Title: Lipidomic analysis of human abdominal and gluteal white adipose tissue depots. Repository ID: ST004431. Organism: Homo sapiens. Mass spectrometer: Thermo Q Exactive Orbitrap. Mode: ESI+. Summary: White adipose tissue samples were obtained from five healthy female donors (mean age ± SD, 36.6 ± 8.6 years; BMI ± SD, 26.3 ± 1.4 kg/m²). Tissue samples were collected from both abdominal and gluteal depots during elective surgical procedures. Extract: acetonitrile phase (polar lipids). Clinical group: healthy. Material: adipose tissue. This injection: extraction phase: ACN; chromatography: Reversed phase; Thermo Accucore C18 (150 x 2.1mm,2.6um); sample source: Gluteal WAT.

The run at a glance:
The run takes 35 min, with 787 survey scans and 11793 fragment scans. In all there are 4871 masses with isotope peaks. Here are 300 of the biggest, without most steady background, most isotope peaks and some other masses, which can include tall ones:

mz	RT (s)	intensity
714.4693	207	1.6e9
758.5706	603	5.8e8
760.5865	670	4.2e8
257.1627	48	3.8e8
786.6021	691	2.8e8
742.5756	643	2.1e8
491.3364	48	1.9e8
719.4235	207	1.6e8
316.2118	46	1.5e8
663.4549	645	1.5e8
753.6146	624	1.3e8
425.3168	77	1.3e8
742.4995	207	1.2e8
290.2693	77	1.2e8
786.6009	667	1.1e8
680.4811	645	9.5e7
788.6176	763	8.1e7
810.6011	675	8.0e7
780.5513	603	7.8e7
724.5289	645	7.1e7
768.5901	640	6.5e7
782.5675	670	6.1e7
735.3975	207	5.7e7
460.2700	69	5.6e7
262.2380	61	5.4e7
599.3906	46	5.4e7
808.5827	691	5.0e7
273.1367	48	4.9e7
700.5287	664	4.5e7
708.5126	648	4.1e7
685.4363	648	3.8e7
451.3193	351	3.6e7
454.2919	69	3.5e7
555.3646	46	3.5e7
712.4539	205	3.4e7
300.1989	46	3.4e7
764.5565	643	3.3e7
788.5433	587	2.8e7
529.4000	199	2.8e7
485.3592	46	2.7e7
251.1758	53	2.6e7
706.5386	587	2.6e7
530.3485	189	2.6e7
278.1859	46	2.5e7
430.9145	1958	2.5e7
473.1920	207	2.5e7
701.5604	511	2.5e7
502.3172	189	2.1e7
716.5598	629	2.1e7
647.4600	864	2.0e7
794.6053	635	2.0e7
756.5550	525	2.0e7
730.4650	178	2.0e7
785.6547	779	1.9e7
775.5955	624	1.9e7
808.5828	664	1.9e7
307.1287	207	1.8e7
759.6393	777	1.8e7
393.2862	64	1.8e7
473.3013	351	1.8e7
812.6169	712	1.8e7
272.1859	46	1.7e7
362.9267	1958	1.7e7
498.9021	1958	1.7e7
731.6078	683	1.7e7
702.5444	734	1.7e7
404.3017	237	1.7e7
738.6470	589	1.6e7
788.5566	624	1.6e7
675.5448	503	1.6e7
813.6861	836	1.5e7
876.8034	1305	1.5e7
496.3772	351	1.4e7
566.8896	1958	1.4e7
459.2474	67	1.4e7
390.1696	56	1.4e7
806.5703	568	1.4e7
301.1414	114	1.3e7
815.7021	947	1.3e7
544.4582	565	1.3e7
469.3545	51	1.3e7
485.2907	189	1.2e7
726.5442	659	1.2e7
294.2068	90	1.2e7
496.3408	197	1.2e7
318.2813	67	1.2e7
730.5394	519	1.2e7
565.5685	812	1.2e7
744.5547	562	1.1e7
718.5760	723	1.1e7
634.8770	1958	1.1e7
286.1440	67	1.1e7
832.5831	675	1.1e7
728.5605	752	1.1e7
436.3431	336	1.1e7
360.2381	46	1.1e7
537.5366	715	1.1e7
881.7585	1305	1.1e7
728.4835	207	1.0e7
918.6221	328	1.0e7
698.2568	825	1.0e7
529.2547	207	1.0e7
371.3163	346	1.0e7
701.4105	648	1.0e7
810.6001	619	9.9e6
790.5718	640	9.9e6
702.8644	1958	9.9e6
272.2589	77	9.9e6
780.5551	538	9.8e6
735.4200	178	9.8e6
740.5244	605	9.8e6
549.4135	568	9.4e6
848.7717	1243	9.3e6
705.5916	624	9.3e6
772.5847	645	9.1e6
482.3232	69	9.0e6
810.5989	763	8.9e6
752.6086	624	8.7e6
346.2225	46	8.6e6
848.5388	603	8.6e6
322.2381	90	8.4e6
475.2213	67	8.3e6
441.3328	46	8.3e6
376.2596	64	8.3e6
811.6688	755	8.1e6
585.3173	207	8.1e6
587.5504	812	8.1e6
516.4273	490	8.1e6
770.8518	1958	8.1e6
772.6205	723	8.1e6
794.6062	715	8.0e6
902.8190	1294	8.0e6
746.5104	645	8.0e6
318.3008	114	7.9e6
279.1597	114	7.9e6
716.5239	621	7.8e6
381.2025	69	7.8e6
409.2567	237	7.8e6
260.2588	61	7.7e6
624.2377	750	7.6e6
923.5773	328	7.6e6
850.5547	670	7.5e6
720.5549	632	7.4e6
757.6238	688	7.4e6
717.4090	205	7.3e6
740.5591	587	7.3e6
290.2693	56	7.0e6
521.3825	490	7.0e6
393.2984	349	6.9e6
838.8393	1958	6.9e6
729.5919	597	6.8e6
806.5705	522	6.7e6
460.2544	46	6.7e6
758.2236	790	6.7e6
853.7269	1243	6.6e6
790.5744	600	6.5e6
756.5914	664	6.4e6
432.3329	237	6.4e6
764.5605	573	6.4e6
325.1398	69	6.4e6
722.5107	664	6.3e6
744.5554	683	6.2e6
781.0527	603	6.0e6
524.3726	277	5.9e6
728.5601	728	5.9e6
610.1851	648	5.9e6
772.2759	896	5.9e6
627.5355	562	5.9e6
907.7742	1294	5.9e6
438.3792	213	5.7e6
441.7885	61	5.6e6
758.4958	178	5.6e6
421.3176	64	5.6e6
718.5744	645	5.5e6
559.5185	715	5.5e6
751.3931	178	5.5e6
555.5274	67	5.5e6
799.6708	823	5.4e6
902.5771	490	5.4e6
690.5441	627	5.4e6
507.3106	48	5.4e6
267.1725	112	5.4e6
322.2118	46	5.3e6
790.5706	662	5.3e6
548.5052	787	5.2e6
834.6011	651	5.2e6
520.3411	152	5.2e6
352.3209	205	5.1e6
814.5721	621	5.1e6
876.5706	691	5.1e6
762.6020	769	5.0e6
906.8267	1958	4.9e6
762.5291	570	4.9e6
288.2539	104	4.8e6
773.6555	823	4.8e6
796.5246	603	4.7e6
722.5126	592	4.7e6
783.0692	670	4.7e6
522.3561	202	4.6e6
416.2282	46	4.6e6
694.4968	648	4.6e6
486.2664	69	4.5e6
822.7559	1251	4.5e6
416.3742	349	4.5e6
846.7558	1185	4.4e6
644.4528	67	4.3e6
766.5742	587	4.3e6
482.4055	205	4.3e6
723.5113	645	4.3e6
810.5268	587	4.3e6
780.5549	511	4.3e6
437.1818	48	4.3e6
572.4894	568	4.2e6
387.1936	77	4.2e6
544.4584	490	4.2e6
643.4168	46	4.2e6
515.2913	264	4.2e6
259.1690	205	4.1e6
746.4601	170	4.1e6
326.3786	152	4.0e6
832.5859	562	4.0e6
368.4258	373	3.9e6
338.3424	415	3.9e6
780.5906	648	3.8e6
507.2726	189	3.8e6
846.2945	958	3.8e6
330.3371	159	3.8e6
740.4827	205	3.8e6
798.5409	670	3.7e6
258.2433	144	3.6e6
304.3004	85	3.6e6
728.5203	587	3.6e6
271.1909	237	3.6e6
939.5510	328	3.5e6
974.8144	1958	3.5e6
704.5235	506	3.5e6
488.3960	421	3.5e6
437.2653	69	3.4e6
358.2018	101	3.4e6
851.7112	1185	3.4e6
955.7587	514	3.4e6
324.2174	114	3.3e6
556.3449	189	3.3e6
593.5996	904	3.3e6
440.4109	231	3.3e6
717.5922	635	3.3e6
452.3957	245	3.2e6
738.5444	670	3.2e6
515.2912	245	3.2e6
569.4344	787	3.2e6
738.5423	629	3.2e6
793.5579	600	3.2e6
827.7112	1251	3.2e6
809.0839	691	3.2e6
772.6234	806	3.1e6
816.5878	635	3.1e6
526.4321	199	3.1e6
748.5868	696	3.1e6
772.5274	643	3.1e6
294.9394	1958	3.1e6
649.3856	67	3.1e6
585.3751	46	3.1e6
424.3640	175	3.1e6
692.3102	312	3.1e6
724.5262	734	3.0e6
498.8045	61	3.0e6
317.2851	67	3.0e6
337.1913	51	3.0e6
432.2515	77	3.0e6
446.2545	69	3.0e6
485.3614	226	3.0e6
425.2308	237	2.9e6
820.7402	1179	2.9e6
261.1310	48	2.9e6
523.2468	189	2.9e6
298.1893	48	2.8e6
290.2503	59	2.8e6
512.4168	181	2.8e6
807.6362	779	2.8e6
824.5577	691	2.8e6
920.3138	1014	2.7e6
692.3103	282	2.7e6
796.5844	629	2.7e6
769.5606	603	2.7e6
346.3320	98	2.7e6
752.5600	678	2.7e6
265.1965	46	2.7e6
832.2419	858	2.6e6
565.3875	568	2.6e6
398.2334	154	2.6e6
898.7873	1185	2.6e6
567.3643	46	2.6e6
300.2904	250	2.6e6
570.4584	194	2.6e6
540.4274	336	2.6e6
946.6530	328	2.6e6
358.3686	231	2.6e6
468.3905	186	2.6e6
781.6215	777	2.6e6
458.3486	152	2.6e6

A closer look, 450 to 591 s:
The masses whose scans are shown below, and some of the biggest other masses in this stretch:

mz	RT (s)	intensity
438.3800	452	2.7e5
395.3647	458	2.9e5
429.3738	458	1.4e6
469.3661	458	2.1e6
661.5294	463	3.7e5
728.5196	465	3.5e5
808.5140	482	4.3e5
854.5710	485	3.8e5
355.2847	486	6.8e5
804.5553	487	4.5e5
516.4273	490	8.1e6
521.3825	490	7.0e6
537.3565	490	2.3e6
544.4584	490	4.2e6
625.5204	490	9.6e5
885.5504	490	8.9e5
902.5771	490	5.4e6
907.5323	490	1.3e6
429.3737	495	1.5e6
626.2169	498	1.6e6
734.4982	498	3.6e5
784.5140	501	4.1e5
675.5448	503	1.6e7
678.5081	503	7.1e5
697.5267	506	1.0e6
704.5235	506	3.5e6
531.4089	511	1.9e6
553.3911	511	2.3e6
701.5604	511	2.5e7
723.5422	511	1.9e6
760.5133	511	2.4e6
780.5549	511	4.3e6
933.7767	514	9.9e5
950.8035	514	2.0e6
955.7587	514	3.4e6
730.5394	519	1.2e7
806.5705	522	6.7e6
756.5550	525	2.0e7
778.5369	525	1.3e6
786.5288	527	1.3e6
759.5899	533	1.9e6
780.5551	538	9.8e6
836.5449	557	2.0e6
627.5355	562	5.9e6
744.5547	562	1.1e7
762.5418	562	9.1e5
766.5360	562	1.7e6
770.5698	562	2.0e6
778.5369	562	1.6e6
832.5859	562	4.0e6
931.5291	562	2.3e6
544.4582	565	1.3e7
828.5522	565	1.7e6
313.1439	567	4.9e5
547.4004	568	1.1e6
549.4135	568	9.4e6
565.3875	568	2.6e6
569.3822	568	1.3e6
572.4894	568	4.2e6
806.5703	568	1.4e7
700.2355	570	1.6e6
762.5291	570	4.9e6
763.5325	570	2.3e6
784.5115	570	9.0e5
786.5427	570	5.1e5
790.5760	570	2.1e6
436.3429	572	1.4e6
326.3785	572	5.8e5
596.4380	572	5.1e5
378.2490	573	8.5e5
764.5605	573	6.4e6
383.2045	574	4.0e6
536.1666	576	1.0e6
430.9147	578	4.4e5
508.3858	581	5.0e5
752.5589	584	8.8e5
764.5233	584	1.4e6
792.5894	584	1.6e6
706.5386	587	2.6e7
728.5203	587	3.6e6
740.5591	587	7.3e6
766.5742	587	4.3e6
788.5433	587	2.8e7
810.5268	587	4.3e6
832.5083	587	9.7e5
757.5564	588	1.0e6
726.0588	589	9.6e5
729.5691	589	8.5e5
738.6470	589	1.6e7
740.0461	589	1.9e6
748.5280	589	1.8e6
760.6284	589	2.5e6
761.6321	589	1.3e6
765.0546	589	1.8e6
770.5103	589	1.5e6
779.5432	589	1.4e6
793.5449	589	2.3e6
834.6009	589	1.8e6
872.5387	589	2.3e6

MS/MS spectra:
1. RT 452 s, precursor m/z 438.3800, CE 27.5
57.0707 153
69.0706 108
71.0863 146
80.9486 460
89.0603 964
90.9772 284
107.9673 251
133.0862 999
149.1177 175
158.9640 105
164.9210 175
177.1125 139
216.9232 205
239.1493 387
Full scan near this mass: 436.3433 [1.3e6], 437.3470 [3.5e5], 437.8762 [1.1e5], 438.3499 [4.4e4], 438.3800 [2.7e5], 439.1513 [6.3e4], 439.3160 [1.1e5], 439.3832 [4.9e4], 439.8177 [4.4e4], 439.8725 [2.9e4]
Ion C23H52NO6+, likely [M+NH4]+ of C23H48O6; structure open. Confidence 0.90. Class: Organooxygen compounds.
Peak assignments:
- 57.0707 = C4H9+
- 69.0706 = C5H9+
- 71.0863 = C5H11+
- 149.1177 = C7H17O3+
- 239.1493 = C10H23O6+

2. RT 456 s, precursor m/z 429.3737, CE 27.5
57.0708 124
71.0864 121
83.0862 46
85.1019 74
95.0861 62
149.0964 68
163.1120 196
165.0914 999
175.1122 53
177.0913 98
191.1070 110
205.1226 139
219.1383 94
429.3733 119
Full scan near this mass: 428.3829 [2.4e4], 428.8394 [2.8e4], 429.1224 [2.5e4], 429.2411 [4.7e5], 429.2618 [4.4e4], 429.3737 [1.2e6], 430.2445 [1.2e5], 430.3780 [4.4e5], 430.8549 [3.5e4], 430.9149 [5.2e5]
Composition C29H49O2+; not identified further. Confidence 0.99. Class: Prenol lipids.
Peak assignments:
- 57.0708 = C4H9+
- 71.0864 = C5H11+
- 83.0862 = C6H11+
- 85.1019 = C6H13+
- 95.0861 = C7H11+
- 149.0964 = C10H13O+
- 163.1120 = C11H15O+
- 165.0914 = C10H13O2+
- 175.1122 = C12H15O+
- 177.0913 = C11H13O2+
- 191.1070 = C12H15O2+
- 205.1226 = C13H17O2+
- 219.1383 = C14H19O2+
- 429.3733 = C29H49O2+ precursor

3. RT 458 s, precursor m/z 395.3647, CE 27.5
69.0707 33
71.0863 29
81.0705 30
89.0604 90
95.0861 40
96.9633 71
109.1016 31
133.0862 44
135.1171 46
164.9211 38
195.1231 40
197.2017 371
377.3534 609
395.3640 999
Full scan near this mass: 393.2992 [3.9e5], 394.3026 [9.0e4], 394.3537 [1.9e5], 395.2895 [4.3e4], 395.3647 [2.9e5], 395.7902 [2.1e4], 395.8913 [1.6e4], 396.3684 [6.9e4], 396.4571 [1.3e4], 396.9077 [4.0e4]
Tentative composition C24H47N2O2+. Confidence 0.78.
Peak assignments:
- 69.0707 = C5H9+
- 71.0863 = C5H11+
- 81.0705 = C6H9+
- 95.0861 = C7H11+
- 109.1016 = C8H13+
- 135.1171 = C10H15+
- 197.2017 = C12H25N2+
- 377.3534 = C24H45N2O+
- 395.3640 = C24H47N2O2+ precursor

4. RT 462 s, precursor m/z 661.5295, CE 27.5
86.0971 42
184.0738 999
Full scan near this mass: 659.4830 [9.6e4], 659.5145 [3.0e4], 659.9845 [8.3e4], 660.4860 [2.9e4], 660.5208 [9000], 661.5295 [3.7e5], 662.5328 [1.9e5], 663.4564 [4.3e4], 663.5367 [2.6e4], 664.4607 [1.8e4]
SM 31:1;O2, C36H73N2O6P, [M+H]+; sphingomyelin by its class-specific fragments. Sum composition; the individual chains are not resolved.
Peak assignments:
- 86.0971 = C5H12N+
- 184.0738 = C5H15NO4P+

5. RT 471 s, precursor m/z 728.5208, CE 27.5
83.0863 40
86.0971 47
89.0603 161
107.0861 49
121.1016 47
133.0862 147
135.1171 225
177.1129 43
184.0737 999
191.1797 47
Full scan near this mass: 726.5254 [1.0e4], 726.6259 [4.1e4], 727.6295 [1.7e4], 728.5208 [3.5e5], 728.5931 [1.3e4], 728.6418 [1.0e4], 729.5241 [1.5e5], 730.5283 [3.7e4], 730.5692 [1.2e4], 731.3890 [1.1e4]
phosphatidylcholine; PC 32:3; C40H74NO8P; [M+H]+. Only the total of carbons and double bonds is known.
Peak assignments:
- 83.0863 = C6H11+
- 86.0971 = C5H12N+
- 107.0861 = C8H11+
- 121.1016 = C9H13+
- 135.1171 = C10H15+
- 184.0737 = C5H15NO4P+
- 191.1797 = C14H23+

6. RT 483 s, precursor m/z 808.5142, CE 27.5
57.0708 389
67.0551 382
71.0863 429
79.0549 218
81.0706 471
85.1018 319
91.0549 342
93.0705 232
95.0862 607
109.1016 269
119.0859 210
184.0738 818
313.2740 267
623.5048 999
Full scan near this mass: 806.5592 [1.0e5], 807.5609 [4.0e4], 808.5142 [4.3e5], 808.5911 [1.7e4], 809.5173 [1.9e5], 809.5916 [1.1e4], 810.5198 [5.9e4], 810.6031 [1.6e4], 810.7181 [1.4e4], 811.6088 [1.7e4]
PS 38:6, C44H74NO10P, [M+H]+; phosphatidylserine by its class-specific fragments.
Peak assignments:
- 57.0708 = C4H9+
- 67.0551 = C5H7+
- 71.0863 = C5H11+
- 79.0549 = C6H7+
- 81.0706 = C6H9+
- 85.1018 = C6H13+
- 91.0549 = C7H7+
- 93.0705 = C7H9+
- 95.0862 = C7H11+
- 109.1016 = C8H13+
- 119.0859 = C9H11+

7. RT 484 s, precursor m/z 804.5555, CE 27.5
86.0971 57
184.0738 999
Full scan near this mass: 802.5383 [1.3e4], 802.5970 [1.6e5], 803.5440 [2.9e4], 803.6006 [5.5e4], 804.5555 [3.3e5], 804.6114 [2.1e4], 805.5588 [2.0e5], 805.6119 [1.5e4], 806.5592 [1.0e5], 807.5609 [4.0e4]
Ion C46H79NO8P+, likely [M+H]+ of C46H78NO8P; structure open. Confidence 0.98. Class: Glycerophospholipids.
Peak assignments:
- 86.0971 = C5H12N+
- 184.0738 = C5H15NO4P+

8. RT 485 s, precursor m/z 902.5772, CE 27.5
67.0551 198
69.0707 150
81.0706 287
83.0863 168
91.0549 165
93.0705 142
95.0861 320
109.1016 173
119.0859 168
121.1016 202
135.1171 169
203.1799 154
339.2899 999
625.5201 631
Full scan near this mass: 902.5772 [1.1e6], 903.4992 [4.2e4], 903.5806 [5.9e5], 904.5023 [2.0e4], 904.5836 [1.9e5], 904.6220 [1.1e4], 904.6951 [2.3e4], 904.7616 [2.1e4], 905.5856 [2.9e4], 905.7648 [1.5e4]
PI 38:5, C47H81O13P, [M+NH4]+; phosphatidylinositol by its class-specific fragments. Sum composition; the individual chains are not resolved.
Peak assignments:
- 67.0551 = C5H7+
- 69.0707 = C5H9+
- 81.0706 = C6H9+
- 83.0863 = C6H11+
- 91.0549 = C7H7+
- 93.0705 = C7H9+
- 95.0861 = C7H11+
- 109.1016 = C8H13+
- 119.0859 = C9H11+
- 121.1016 = C9H13+
- 135.1171 = C10H15+
- 203.1799 = C15H23+
- 339.2899 = C21H39O3+

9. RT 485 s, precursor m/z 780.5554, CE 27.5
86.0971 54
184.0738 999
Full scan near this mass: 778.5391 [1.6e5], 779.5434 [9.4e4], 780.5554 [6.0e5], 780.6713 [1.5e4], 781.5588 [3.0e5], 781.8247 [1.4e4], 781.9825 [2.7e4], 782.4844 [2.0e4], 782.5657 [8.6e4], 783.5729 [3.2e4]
phosphatidylcholine; PC 36:5; C44H78NO8P; [M+H]+.
Peak assignments:
- 86.0971 = C5H12N+
- 184.0738 = C5H15NO4P+

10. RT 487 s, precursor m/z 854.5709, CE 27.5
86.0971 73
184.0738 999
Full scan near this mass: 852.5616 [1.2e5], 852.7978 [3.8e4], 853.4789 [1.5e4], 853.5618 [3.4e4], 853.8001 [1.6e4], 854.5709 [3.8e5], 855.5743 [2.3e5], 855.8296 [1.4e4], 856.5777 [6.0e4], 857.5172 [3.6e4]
Fragments are those of a phosphatidylcholine. Mass fits PC 42:10, C50H80NO8P, as [M+H]+. Sum composition; the individual chains are not resolved.
Peak assignments:
- 86.0971 = C5H12N+
- 184.0738 = C5H15NO4P+

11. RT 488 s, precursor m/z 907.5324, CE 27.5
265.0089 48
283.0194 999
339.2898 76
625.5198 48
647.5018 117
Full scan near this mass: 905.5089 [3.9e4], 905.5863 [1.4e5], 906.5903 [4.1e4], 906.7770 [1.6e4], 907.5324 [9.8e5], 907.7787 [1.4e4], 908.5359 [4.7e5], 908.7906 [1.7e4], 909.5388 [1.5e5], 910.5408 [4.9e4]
Appears at about the same time as scan 8, and together they fit one molecule, C47H81O13P, as [M+NH4]+ there and [M+Na]+ here. That would make the ion C47H81NaO13P+.
Peak assignments:
- 265.0089 = C6H11NaO8P+
- 283.0194 = C6H13NaO9P+
- 339.2898 = C21H39O3+

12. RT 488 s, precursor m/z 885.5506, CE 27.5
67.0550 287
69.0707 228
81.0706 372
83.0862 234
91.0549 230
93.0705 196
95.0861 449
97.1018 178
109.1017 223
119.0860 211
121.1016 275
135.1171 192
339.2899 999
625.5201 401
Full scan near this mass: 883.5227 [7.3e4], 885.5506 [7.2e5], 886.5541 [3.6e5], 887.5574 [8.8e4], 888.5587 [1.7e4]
Appears at about the same time as scan 8, and together they fit one molecule, C47H81O13P, as [M+NH4]+ there and [M+H]+ here. The ion is then C47H82O13P+.
Peak assignments:
- 67.0550 = C5H7+
- 69.0707 = C5H9+
- 81.0706 = C6H9+
- 83.0862 = C6H11+
- 91.0549 = C7H7+
- 93.0705 = C7H9+
- 95.0861 = C7H11+
- 97.1018 = C7H13+
- 109.1017 = C8H13+
- 119.0860 = C9H11+
- 121.1016 = C9H13+
- 135.1171 = C10H15+
- 339.2899 = C21H39O3+

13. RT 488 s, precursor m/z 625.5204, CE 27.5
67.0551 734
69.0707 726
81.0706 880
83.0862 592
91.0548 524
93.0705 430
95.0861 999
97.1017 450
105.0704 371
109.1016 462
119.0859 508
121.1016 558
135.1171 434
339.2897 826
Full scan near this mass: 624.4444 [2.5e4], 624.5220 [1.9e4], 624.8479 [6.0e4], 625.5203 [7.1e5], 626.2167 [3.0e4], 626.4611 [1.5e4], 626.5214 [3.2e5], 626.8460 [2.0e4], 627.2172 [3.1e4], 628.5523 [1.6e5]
Elutes with scan 8, whose fragments include this mass, so it may be a piece broken off in the ion source. Without that clue: Composition C41H69O4+; not identified further. Confidence 0.99. Class: Glycerolipids.
Peak assignments:
- 67.0551 = C5H7+
- 69.0707 = C5H9+
- 81.0706 = C6H9+
- 83.0862 = C6H11+
- 91.0548 = C7H7+
- 93.0705 = C7H9+
- 95.0861 = C7H11+
- 97.1017 = C7H13+
- 105.0704 = C8H9+
- 109.1016 = C8H13+
- 119.0859 = C9H11+
- 121.1016 = C9H13+
- 135.1171 = C10H15+
- 339.2897 = C21H39O3+

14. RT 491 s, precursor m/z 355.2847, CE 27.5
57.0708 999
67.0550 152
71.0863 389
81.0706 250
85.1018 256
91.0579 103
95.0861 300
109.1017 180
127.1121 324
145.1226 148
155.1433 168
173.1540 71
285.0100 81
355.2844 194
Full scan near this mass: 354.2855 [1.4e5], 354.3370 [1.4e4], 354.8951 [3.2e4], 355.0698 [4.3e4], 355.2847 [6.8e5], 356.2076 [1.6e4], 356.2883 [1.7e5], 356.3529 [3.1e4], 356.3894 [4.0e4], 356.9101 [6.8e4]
Composition C21H39O4+; not identified further. May be an in-source fragment. Confidence 0.98.
Peak assignments:
- 57.0708 = C4H9+
- 67.0550 = C5H7+
- 71.0863 = C5H11+
- 81.0706 = C6H9+
- 85.1018 = C6H13+
- 95.0861 = C7H11+
- 109.1017 = C8H13+
- 127.1121 = C8H15O+
- 145.1226 = C8H17O2+
- 155.1433 = C10H19O+
- 173.1540 = C10H21O2+
- 355.2844 = C21H39O4+ precursor

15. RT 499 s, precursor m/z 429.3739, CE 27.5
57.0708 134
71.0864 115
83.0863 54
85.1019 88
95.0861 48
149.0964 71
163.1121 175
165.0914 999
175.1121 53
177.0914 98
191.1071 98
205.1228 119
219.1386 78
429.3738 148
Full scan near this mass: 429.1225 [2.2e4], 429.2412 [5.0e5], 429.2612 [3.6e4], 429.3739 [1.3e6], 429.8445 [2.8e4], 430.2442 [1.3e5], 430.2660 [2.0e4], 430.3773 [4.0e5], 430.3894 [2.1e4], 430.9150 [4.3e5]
Composition C29H49O2+; not identified further. Confidence 0.99. Class: Prenol lipids.
Peak assignments:
- 57.0708 = C4H9+
- 71.0864 = C5H11+
- 83.0863 = C6H11+
- 85.1019 = C6H13+
- 95.0861 = C7H11+
- 149.0964 = C10H13O+
- 163.1121 = C11H15O+
- 165.0914 = C10H13O2+
- 175.1121 = C12H15O+
- 177.0914 = C11H13O2+
- 191.1071 = C12H15O2+
- 205.1228 = C13H17O2+
- 219.1386 = C14H19O2+
- 429.3738 = C29H49O2+ precursor

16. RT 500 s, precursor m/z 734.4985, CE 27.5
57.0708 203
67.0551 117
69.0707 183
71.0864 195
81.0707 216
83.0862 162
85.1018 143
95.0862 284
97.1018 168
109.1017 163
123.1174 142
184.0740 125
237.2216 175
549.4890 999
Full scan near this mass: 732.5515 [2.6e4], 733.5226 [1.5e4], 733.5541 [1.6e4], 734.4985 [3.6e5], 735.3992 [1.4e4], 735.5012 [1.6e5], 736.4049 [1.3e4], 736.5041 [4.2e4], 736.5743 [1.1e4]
Lipid: PS 32:1 (C38H72NO10P, [M+H]+). Only the total of carbons and double bonds is known.
Peak assignments:
- 57.0708 = C4H9+
- 67.0551 = C5H7+
- 69.0707 = C5H9+
- 71.0864 = C5H11+
- 81.0707 = C6H9+
- 83.0862 = C6H11+
- 85.1018 = C6H13+
- 95.0862 = C7H11+
- 97.1018 = C7H13+
- 109.1017 = C8H13+
- 123.1174 = C9H15+
- 237.2216 = C16H29O+
- 549.4890 = C35H65O4+

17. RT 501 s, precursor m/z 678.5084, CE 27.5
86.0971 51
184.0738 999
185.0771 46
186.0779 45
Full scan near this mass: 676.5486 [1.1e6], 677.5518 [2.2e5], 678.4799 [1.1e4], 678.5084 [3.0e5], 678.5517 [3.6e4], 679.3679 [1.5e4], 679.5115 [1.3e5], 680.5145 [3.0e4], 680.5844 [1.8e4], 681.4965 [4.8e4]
phosphatidylcholine; PC 28:0; C36H72NO8P; [M+H]+.
Peak assignments:
- 86.0971 = C5H12N+
- 184.0738 = C5H15NO4P+

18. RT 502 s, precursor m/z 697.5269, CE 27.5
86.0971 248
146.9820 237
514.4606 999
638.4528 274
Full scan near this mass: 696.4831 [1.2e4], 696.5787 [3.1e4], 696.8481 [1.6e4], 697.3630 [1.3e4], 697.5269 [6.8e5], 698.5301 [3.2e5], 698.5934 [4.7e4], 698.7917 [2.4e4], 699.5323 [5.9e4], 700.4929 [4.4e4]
[M+Na]+ of SM 32:1;O2, C37H75N2O6P. Confidence 0.96.
Peak assignments:
- 86.0971 = C5H12N+
- 146.9820 = C2H5NaO4P+
- 514.4606 = C32H61NNaO2+
- 638.4528 = C34H66NNaO6P+

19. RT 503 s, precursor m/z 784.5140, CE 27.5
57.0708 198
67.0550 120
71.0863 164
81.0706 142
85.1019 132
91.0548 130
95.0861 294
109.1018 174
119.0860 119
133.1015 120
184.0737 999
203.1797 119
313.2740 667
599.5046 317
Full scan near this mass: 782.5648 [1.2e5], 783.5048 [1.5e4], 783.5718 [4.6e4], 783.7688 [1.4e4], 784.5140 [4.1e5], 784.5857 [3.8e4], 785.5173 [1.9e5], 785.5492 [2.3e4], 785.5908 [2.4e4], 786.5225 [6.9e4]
[M+H]+ of PS 36:4, C42H74NO10P. Confidence 0.96.
Peak assignments:
- 57.0708 = C4H9+
- 67.0550 = C5H7+
- 71.0863 = C5H11+
- 81.0706 = C6H9+
- 85.1019 = C6H13+
- 91.0548 = C7H7+
- 95.0861 = C7H11+
- 109.1018 = C8H13+
- 119.0860 = C9H11+
- 133.1015 = C10H13+
- 184.0737 = C5H15NO4P+
- 203.1797 = C15H23+
- 313.2740 = C19H37O3+
- 599.5046 = C39H67O4+

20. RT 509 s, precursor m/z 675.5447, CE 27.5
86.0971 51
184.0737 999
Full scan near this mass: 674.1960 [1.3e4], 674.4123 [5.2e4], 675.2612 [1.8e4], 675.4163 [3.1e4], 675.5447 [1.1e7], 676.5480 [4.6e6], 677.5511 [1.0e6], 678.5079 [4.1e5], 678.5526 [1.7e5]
Comes out with scan 18, and together they fit one molecule, C37H75N2O6P, as [M+Na]+ there and [M+H]+ here. sphingomyelin; SM 32:1;O2; C37H75N2O6P; [M+H]+.
Peak assignments:
- 86.0971 = C5H12N+
- 184.0737 = C5H15NO4P+

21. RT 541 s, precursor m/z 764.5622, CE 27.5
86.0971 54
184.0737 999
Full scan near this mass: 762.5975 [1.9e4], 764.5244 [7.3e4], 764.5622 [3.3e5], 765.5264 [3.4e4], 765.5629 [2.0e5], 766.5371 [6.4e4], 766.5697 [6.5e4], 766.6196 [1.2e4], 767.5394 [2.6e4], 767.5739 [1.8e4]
Lipid: PC O-36:6 (C44H78NO7P, [M+H]+). Only the total of carbons and double bonds is known.
Peak assignments:
- 86.0971 = C5H12N+
- 184.0737 = C5H15NO4P+

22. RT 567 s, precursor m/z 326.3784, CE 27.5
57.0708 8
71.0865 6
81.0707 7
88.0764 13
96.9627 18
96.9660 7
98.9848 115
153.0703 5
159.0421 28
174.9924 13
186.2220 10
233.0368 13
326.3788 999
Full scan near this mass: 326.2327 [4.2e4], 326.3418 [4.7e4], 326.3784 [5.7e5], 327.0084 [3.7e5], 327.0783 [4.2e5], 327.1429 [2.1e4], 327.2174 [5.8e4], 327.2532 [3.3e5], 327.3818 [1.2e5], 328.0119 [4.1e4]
Tentative composition C22H48N+.

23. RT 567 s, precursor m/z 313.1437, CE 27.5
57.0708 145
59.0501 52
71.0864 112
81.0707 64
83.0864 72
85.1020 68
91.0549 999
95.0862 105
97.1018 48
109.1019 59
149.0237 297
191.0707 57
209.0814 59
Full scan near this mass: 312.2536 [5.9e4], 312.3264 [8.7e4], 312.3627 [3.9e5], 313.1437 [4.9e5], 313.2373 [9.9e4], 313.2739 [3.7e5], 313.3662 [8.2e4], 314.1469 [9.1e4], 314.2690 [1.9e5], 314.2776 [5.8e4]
[M+H]+ of C19H20O4; probably Benzyl butyl phthalate, CCCCOC(=O)c1ccccc1C(=O)OCc1ccccc1 or a near isomer. Confidence 0.87. Class: Benzene and substituted derivatives. The spectrum may be mixed.
Peak assignments:
- 57.0708 = C4H9+
- 59.0501 = C3H7O+
- 71.0864 = C5H11+
- 81.0707 = C6H9+
- 83.0864 = C6H11+
- 85.1020 = C6H13+
- 91.0549 = C7H7+
- 95.0862 = C7H11+
- 97.1018 = C7H13+
- 109.1019 = C8H13+
- 149.0237 = C8H5O3+
- 191.0707 = C11H11O3+
- 209.0814 = C11H13O4+

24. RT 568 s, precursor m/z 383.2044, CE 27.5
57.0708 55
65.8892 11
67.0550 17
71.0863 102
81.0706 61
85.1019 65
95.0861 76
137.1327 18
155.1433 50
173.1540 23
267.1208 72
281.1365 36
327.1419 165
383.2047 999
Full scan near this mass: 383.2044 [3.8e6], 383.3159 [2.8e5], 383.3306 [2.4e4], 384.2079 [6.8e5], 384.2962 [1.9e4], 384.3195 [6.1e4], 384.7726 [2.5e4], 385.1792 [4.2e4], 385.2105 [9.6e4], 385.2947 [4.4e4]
[M+Na]+ of C18H32O7; best candidate, uncertain: Tributyl citrate, CCCCOC(=O)CC(O)(CC(=O)OCCCC)C(=O)OCCCC. Confidence 0.57. Class: Carboxylic acids and derivatives.
Peak assignments:
- 57.0708 = C4H9+
- 67.0550 = C5H7+
- 71.0863 = C5H11+
- 81.0706 = C6H9+
- 85.1019 = C6H13+
- 95.0861 = C7H11+
- 137.1327 = C10H17+
- 155.1433 = C10H19O+
- 173.1540 = C10H21O2+
- 267.1208 = C12H20NaO5+
- 281.1365 = C13H22NaO5+
- 327.1419 = C14H24NaO7+
- 383.2047 = C18H32NaO7+ precursor
Possible structures for C18H32O7 [M+Na]+ (probability):
- 0.57 Tributyl citrate, CCCCOC(=O)CC(O)(CC(=O)OCCCC)C(=O)OCCCC
- 0.16 tris(2-methylpropyl) 2-hydroxypropane-1,2,3-tricarboxylate, CC(C)COC(=O)CC(O)(CC(=O)OCC(C)C)C(=O)OCC(C)C
- 0.27 none of these

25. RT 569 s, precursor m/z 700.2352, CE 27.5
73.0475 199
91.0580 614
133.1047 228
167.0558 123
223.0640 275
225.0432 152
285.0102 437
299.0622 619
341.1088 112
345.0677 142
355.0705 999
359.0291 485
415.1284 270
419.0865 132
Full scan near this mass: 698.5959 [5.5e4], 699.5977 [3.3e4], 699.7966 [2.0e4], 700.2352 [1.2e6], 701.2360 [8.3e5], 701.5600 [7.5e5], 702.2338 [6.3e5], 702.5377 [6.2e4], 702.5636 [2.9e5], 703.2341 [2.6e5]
Likely siloxane background ion. Confidence 0.95.

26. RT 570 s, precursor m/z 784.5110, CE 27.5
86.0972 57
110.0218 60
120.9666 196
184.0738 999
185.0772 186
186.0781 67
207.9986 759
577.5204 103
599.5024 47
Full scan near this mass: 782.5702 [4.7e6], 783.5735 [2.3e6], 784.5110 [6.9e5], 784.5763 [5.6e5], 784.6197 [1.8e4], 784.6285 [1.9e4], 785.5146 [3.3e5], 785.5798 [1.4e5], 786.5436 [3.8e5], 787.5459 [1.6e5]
Tentative composition C40H76NNaO10P+. Confidence 0.67. Class: Glycerophospholipids.
Peak assignments:
- 86.0972 = C5H12N+
- 110.0218 = C3H5NNaO2+
- 207.9986 = C3H8NNaO6P+
- 599.5024 = C37H68NaO4+

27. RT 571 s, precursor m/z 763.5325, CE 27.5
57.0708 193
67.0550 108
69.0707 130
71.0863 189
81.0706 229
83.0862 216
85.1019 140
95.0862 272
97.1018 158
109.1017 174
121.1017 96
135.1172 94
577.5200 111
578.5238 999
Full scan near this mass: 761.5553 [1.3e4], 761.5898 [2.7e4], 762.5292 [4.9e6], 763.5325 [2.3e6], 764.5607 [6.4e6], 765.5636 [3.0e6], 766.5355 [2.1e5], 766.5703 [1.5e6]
Tentative composition C40H77NO10P+. Confidence 0.85. Class: Glycerophospholipids. The selected precursor is its M+1 isotope peak.

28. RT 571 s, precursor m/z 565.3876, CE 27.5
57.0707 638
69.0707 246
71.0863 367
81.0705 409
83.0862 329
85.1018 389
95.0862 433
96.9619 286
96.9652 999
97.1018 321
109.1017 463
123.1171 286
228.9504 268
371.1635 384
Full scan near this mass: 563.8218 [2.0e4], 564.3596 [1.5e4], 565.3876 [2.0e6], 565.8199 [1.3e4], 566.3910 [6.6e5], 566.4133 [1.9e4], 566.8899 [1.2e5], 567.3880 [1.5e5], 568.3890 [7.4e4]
Composition C31H58KO6+; not identified further. Confidence 0.98. Class: Glycerolipids. Another ion of the same compound would help confirm this.
Peak assignments:
- 57.0707 = C4H9+
- 69.0707 = C5H9+
- 71.0863 = C5H11+
- 81.0705 = C6H9+
- 83.0862 = C6H11+
- 85.1018 = C6H13+
- 95.0862 = C7H11+
- 97.1018 = C7H13+
- 109.1017 = C8H13+
- 123.1171 = C9H15+

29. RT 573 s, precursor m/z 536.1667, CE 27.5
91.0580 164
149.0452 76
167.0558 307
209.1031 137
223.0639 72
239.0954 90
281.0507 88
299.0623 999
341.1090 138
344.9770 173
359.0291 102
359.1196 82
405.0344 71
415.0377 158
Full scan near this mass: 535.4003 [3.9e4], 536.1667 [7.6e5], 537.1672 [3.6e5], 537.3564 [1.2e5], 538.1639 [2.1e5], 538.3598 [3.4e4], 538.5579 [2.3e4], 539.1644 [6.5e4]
Likely siloxane background ion. Confidence 0.95.

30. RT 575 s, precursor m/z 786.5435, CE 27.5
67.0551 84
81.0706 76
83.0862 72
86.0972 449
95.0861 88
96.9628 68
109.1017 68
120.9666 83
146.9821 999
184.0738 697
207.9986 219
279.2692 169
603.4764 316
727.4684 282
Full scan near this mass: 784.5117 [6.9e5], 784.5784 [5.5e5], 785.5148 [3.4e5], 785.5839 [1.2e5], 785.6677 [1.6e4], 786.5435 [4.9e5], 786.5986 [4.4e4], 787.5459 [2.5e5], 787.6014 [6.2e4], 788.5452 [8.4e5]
This mass peaks at the same time as that of scan 21, and together they fit one molecule, C44H78NO7P, as [M+H]+ there and [M+Na]+ here. That would make the ion C44H78NNaO7P+.
Peak assignments:
- 67.0551 = C5H7+
- 81.0706 = C6H9+
- 83.0862 = C6H11+
- 86.0972 = C5H12N+
- 95.0861 = C7H11+
- 109.1017 = C8H13+
- 146.9821 = C2H5NaO4P+
- 207.9986 = C3H8NNaO6P+
- 279.2692 = C19H35O+
- 727.4684 = C41H69NaO7P+

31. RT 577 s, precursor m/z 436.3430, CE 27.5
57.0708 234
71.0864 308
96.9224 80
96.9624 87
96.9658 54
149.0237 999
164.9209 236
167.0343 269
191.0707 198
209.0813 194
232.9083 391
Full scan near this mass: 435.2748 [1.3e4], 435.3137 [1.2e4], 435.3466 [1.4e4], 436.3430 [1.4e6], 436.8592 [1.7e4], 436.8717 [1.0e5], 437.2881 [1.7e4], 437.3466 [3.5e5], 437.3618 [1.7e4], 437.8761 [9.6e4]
Tentatively Diisononyl phthalate, CC(C)CCCCCCOC(=O)c1ccccc1C(=O)OCCCCCCC(C)C or a related isomer (C26H42O4, [M+NH4]+). Confidence 0.68. Class: Benzene and substituted derivatives.
Peak assignments:
- 57.0708 = C4H9+
- 71.0864 = C5H11+
- 149.0237 = C8H5O3+
- 167.0343 = C8H7O4+
- 191.0707 = C11H11O3+
- 209.0813 = C11H13O4+
Possible structures for C26H42O4 [M+NH4]+ (probability):
- 0.27 Diisononyl phthalate, CC(C)CCCCCCOC(=O)c1ccccc1C(=O)OCCCCCCC(C)C
- 0.03 3-O-pentadecyl 1-O-propyl benzene-1,3-dicarboxylate, CCCCCCCCCCCCCCCOC(=O)c1cccc(C(=O)OCCC)c1
- 0.03 Dinonyl phthalate, CCCCCCCCCOC(=O)c1ccccc1C(=O)OCCCCCCCCC
- 0.03 Octyl decyl phthalate, CCCCCCCCCCOC(=O)c1ccccc1C(=O)OCCCCCCCC
- 0.64 none of these

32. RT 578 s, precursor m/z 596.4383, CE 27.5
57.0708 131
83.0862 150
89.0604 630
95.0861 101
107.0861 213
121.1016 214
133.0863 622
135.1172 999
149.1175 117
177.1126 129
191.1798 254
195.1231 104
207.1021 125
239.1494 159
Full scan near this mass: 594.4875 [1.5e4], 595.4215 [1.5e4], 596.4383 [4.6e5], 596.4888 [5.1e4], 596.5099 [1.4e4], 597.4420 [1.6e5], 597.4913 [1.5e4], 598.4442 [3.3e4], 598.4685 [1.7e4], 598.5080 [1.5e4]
Tentative composition C30H62NO10+. Confidence 0.52.
Peak assignments:
- 57.0708 = C4H9+
- 83.0862 = C6H11+
- 89.0604 = C4H9O2+
- 95.0861 = C7H11+
- 107.0861 = C8H11+
- 121.1016 = C9H13+
- 133.0863 = C6H13O3+
- 135.1172 = C10H15+
- 149.1175 = C7H17O3+
- 177.1126 = C8H17O4+
- 191.1798 = C14H23+
- 195.1231 = C8H19O5+
- 207.1021 = C12H15O3+
- 239.1494 = C10H23O6+

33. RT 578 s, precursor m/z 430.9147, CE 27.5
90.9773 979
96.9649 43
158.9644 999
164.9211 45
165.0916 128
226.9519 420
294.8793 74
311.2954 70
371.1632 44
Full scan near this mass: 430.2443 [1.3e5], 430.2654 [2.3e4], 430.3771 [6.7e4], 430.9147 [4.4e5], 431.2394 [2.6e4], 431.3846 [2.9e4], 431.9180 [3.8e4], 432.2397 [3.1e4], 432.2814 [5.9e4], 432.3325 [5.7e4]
Likely salt cluster ion. Confidence 0.84.

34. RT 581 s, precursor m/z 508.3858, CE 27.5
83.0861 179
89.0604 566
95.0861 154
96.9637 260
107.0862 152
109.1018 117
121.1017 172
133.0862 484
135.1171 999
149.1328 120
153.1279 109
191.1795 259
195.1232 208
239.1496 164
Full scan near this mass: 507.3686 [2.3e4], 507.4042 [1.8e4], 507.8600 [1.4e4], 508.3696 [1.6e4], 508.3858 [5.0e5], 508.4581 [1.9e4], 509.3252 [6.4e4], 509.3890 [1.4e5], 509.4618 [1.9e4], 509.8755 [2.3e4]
Ion C26H54NO8+, likely [M+NH4]+ of C26H50O8; structure open. Confidence 0.77.
Peak assignments:
- 83.0861 = C6H11+
- 89.0604 = C4H9O2+
- 95.0861 = C7H11+
- 107.0862 = C8H11+
- 109.1018 = C8H13+
- 121.1017 = C9H13+
- 133.0862 = C6H13O3+
- 135.1171 = C10H15+
- 149.1328 = C11H17+
- 153.1279 = C10H17O+
- 191.1795 = C14H23+
- 195.1232 = C8H19O5+
- 239.1496 = C10H23O6+

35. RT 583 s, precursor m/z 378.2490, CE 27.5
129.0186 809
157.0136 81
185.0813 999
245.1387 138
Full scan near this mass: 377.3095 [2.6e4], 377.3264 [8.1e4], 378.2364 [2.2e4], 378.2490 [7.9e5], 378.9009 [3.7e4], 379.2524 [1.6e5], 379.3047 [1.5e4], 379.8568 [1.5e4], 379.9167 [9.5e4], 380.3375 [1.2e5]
[M+NH4]+ of C18H32O7, probably Tributyl citrate, CCCCOC(=O)CC(O)(CC(=O)OCCCC)C(=O)OCCCC. Confidence 0.73. Class: Carboxylic acids and derivatives.
Peak assignments:
- 129.0186 = C5H5O4+
- 157.0136 = C6H5O5+
- 185.0813 = C9H13O4+
- 245.1387 = C12H21O5+ (*C(O)(CC(=O)OCCCC)C(=O)OCCCC)
Possible structures for C18H32O7 [M+NH4]+ (probability):
- 0.73 Tributyl citrate, CCCCOC(=O)CC(O)(CC(=O)OCCCC)C(=O)OCCCC
- 0.05 tris(2-methylpropyl) 2-hydroxypropane-1,2,3-tricarboxylate, CC(C)COC(=O)CC(O)(CC(=O)OCC(C)C)C(=O)OCC(C)C
- 0.03 dibutyl 2-(1-butylperoxyethenyl)-2-hydroxybutanedioate, C=C(OOCCCC)C(O)(CC(=O)OCCCC)C(=O)OCCCC
- 0.19 none of these

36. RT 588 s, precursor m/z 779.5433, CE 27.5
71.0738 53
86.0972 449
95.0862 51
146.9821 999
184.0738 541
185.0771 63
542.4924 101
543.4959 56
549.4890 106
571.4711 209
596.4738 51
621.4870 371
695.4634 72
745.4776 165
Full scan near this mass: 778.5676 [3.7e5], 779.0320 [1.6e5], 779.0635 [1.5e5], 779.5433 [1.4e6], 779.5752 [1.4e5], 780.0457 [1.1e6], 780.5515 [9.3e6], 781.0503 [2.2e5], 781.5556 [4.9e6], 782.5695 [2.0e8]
Likely multiply charged ion. Another ion of the same compound would help confirm this. Confidence 0.90.

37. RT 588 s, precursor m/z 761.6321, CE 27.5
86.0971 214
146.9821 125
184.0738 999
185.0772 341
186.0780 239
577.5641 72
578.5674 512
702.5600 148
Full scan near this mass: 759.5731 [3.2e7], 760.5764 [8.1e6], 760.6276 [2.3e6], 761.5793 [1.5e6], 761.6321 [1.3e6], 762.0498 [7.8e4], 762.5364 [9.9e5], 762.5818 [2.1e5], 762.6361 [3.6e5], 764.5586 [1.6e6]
Fragments with one fitting formula: 86.0971 C5H12N+. The spectrum may be mixed.

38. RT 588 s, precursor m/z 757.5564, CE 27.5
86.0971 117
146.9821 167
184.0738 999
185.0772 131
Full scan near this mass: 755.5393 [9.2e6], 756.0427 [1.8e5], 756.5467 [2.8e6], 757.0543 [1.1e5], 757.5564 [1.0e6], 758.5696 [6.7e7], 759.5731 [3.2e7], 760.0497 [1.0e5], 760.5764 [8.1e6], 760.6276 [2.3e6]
Probably PC 34:3, C42H78NO8P, as [M+H]+. The selected precursor is its M+1 isotope peak. Confidence 0.87.

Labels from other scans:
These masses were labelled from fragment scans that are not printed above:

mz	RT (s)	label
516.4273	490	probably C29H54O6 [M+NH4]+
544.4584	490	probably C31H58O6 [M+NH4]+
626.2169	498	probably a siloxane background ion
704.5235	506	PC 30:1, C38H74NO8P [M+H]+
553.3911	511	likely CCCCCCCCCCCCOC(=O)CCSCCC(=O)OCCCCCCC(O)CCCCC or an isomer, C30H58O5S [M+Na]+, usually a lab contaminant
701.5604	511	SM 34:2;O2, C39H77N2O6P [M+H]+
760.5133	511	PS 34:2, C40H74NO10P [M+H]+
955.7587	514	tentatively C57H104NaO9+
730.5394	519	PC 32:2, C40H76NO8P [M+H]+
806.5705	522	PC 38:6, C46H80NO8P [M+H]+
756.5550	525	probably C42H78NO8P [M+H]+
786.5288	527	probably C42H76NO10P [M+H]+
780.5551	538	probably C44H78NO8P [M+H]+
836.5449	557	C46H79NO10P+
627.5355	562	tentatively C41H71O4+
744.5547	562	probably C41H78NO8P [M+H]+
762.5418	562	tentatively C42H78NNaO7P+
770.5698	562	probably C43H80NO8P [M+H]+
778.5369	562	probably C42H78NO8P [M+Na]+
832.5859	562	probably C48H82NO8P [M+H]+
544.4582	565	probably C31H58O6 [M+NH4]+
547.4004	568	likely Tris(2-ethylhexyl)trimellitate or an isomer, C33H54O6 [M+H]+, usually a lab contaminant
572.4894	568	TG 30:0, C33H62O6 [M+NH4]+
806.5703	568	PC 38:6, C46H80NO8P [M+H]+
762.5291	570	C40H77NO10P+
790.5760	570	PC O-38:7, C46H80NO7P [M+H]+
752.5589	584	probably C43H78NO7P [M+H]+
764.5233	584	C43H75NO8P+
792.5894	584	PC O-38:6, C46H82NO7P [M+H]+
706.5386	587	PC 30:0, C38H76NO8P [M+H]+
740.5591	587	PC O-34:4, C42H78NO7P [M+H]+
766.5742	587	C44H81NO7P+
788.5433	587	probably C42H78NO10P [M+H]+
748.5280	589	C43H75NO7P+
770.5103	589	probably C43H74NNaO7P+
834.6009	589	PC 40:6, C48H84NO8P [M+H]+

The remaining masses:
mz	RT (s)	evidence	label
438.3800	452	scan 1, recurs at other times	probably C23H48O6 [M+NH4]+ (perhaps background, or a peak's tail)
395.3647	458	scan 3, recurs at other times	tentatively C24H47N2O2+ (perhaps background, or a peak's tail)
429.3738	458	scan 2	C29H49O2+
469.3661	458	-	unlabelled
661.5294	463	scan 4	SM 31:1;O2, C36H73N2O6P [M+H]+
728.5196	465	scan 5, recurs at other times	PC 32:3, C40H74NO8P [M+H]+ (perhaps background, or a peak's tail)
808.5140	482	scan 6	PS 38:6, C44H74NO10P [M+H]+
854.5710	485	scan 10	PC 42:10, C50H80NO8P [M+H]+
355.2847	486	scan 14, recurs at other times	C21H39O4+ (perhaps background, or a peak's tail)
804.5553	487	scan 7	probably C46H78NO8P [M+H]+
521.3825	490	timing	probably [M+Na]+ of the molecule that gives 516.4273 (C29H54O6)
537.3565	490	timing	probably [M+K]+ of the molecule that gives 516.4273 (C29H54O6)
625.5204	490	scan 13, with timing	C41H69O4+, probably an in-source fragment of the molecule that gives 902.5771 (PI 38:5)
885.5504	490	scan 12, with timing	probably [M+H]+ of the molecule that gives 902.5771 (PI 38:5)
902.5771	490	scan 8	PI 38:5, C47H81O13P [M+NH4]+
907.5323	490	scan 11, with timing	probably [M+Na]+ of the molecule that gives 902.5771 (PI 38:5)
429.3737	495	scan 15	C29H49O2+
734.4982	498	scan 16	PS 32:1, C38H72NO10P [M+H]+
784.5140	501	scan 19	PS 36:4, C42H74NO10P [M+H]+
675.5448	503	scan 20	SM 32:1;O2, C37H75N2O6P [M+H]+
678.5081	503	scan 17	PC 28:0, C36H72NO8P [M+H]+
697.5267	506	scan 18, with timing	probably [M+Na]+ of the molecule that gives 675.5448 (SM 32:1;O2)
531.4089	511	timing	probably [M+H]+ of the molecule that gives 553.3911 (likely CCCCCCCCCCCCOC(=O)CCSCCC(=O)OCCCCCCC(O)CCCCC or an isomer), usually a lab contaminant
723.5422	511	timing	probably [M+Na]+ of the molecule that gives 701.5604 (SM 34:2;O2)
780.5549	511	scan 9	PC 36:5, C44H78NO8P [M+H]+
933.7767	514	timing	probably [M+H]+ of the molecule that gives 955.7587 (tentatively C57H104O9)
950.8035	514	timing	probably [M+NH4]+ of the molecule that gives 955.7587 (tentatively C57H104O9)
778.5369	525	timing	probably [M+Na]+ of the molecule that gives 756.5550 (C42H78NO8P)
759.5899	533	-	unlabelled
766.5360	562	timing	probably [M+Na]+ of the molecule that gives 744.5547 (C41H78NO8P)
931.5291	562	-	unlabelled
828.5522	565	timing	probably [M+Na]+ of the molecule that gives 806.5703 (PC 38:6)
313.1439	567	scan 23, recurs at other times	likely Benzyl butyl phthalate or an isomer, C19H20O4 [M+H]+ (the spectrum may be mixed), usually a lab contaminant (perhaps background, or a peak's tail)
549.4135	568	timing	probably [M+Na]+ of the molecule that gives 544.4582 (C31H58O6)
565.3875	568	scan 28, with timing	probably [M+K]+ of the molecule that gives 544.4582 (C31H58O6)
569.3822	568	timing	probably [M+Na]+ of the molecule that gives 547.4004 (likely Tris(2-ethylhexyl)trimellitate or an isomer), usually a lab contaminant
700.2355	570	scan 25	probably a siloxane background ion
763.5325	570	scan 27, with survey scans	probably an isotope peak of 762.5291
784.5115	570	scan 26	tentatively C40H76NNaO10P+
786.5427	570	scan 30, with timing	probably [M+Na]+ of the molecule that gives 764.5605 (PC O-36:6)
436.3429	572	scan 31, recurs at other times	tentatively Diisononyl phthalate or an isomer, C26H42O4 [M+NH4]+, usually a lab contaminant (perhaps background, or a peak's tail)
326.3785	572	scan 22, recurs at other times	tentatively C22H48N+ (perhaps background, or a peak's tail)
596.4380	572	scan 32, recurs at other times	tentatively C30H62NO10+ (perhaps background, or a peak's tail)
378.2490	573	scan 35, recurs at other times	likely Tributyl citrate, C18H32O7 [M+NH4]+, usually a lab contaminant (perhaps background, or a peak's tail)
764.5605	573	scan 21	PC O-36:6, C44H78NO7P [M+H]+
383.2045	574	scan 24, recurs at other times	tentatively Tributyl citrate, C18H32O7 [M+Na]+, usually a lab contaminant (perhaps background, or a peak's tail)
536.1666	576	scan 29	probably a siloxane background ion
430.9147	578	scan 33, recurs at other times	probably a salt cluster ion (perhaps background, or a peak's tail)
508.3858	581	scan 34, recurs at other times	probably C26H50O8 [M+NH4]+ (perhaps background, or a peak's tail)
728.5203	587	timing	probably [M+Na]+ of the molecule that gives 706.5386 (PC 30:0)
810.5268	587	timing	probably [M+Na]+ of the molecule that gives 788.5433 (C42H78NO10P)
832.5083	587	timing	probably [M+2Na-H]+ of the molecule that gives 788.5433 (C42H78NO10P)
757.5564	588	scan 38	perhaps an isotope peak of C42H79NO8P+
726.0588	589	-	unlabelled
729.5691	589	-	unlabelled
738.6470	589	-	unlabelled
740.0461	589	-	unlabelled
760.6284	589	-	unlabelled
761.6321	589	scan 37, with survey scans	probably an isotope peak of 760.6284
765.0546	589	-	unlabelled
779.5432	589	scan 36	probably a multiply charged ion
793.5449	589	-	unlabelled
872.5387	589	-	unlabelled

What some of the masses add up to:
- At 490 s, 4 masses probably come from one molecule, PI 38:5 (C47H81O13P): 902.5771 [M+NH4]+, 885.5504 [M+H]+, 907.5323 [M+Na]+ and 625.5204 fragment.
- At 490 s, 3 masses probably come from one molecule, C29H54O6: 516.4273 [M+NH4]+, 521.3825 [M+Na]+ and 537.3565 [M+K]+.
- At 503 s, 2 masses probably come from one molecule, SM 32:1;O2 (C37H75N2O6P): 675.5448 [M+H]+ and 697.5267 [M+Na]+.
- At 511 s, 2 masses probably come from one molecule, SM 34:2;O2 (C39H77N2O6P): 701.5604 [M+H]+ and 723.5422 [M+Na]+.
- At 511 s, 2 masses probably come from one molecule, likely CCCCCCCCCCCCOC(=O)CCSCCC(=O)OCCCCCCC(O)CCCCC or an isomer (C30H58O5S), usually a lab contaminant: 553.3911 [M+Na]+ and 531.4089 [M+H]+.
- At 514 s, 3 masses probably come from one molecule, C57H104O9: 955.7587 [M+Na]+, 933.7767 [M+H]+ and 950.8035 [M+NH4]+.
- At 525 s, 2 masses probably come from one molecule, C42H78NO8P: 756.5550 [M+H]+ and 778.5369 [M+Na]+.
- At 562 s, 2 masses probably come from one molecule, C41H78NO8P: 744.5547 [M+H]+ and 766.5360 [M+Na]+.
- At 565 s, 3 masses probably come from one molecule, C31H58O6: 544.4582 [M+NH4]+, 549.4135 [M+Na]+ and 565.3875 [M+K]+.
- At 568 s, 2 masses probably come from one molecule, PC 38:6 (C46H80NO8P): 806.5703 [M+H]+ and 828.5522 [M+Na]+.
- At 568 s, 2 masses probably come from one molecule, likely Tris(2-ethylhexyl)trimellitate or an isomer (C33H54O6), usually a lab contaminant: 547.4004 [M+H]+ and 569.3822 [M+Na]+.
- At 573 s, 2 masses probably come from one molecule, PC O-36:6 (C44H78NO7P): 764.5605 [M+H]+ and 786.5427 [M+Na]+.
- At 587 s, 2 masses probably come from one molecule, PC 30:0 (C38H76NO8P): 706.5386 [M+H]+ and 728.5203 [M+Na]+.
- At 587 s, 3 masses probably come from one molecule, C42H78NO10P: 788.5433 [M+H]+, 810.5268 [M+Na]+ and 832.5083 [M+2Na-H]+.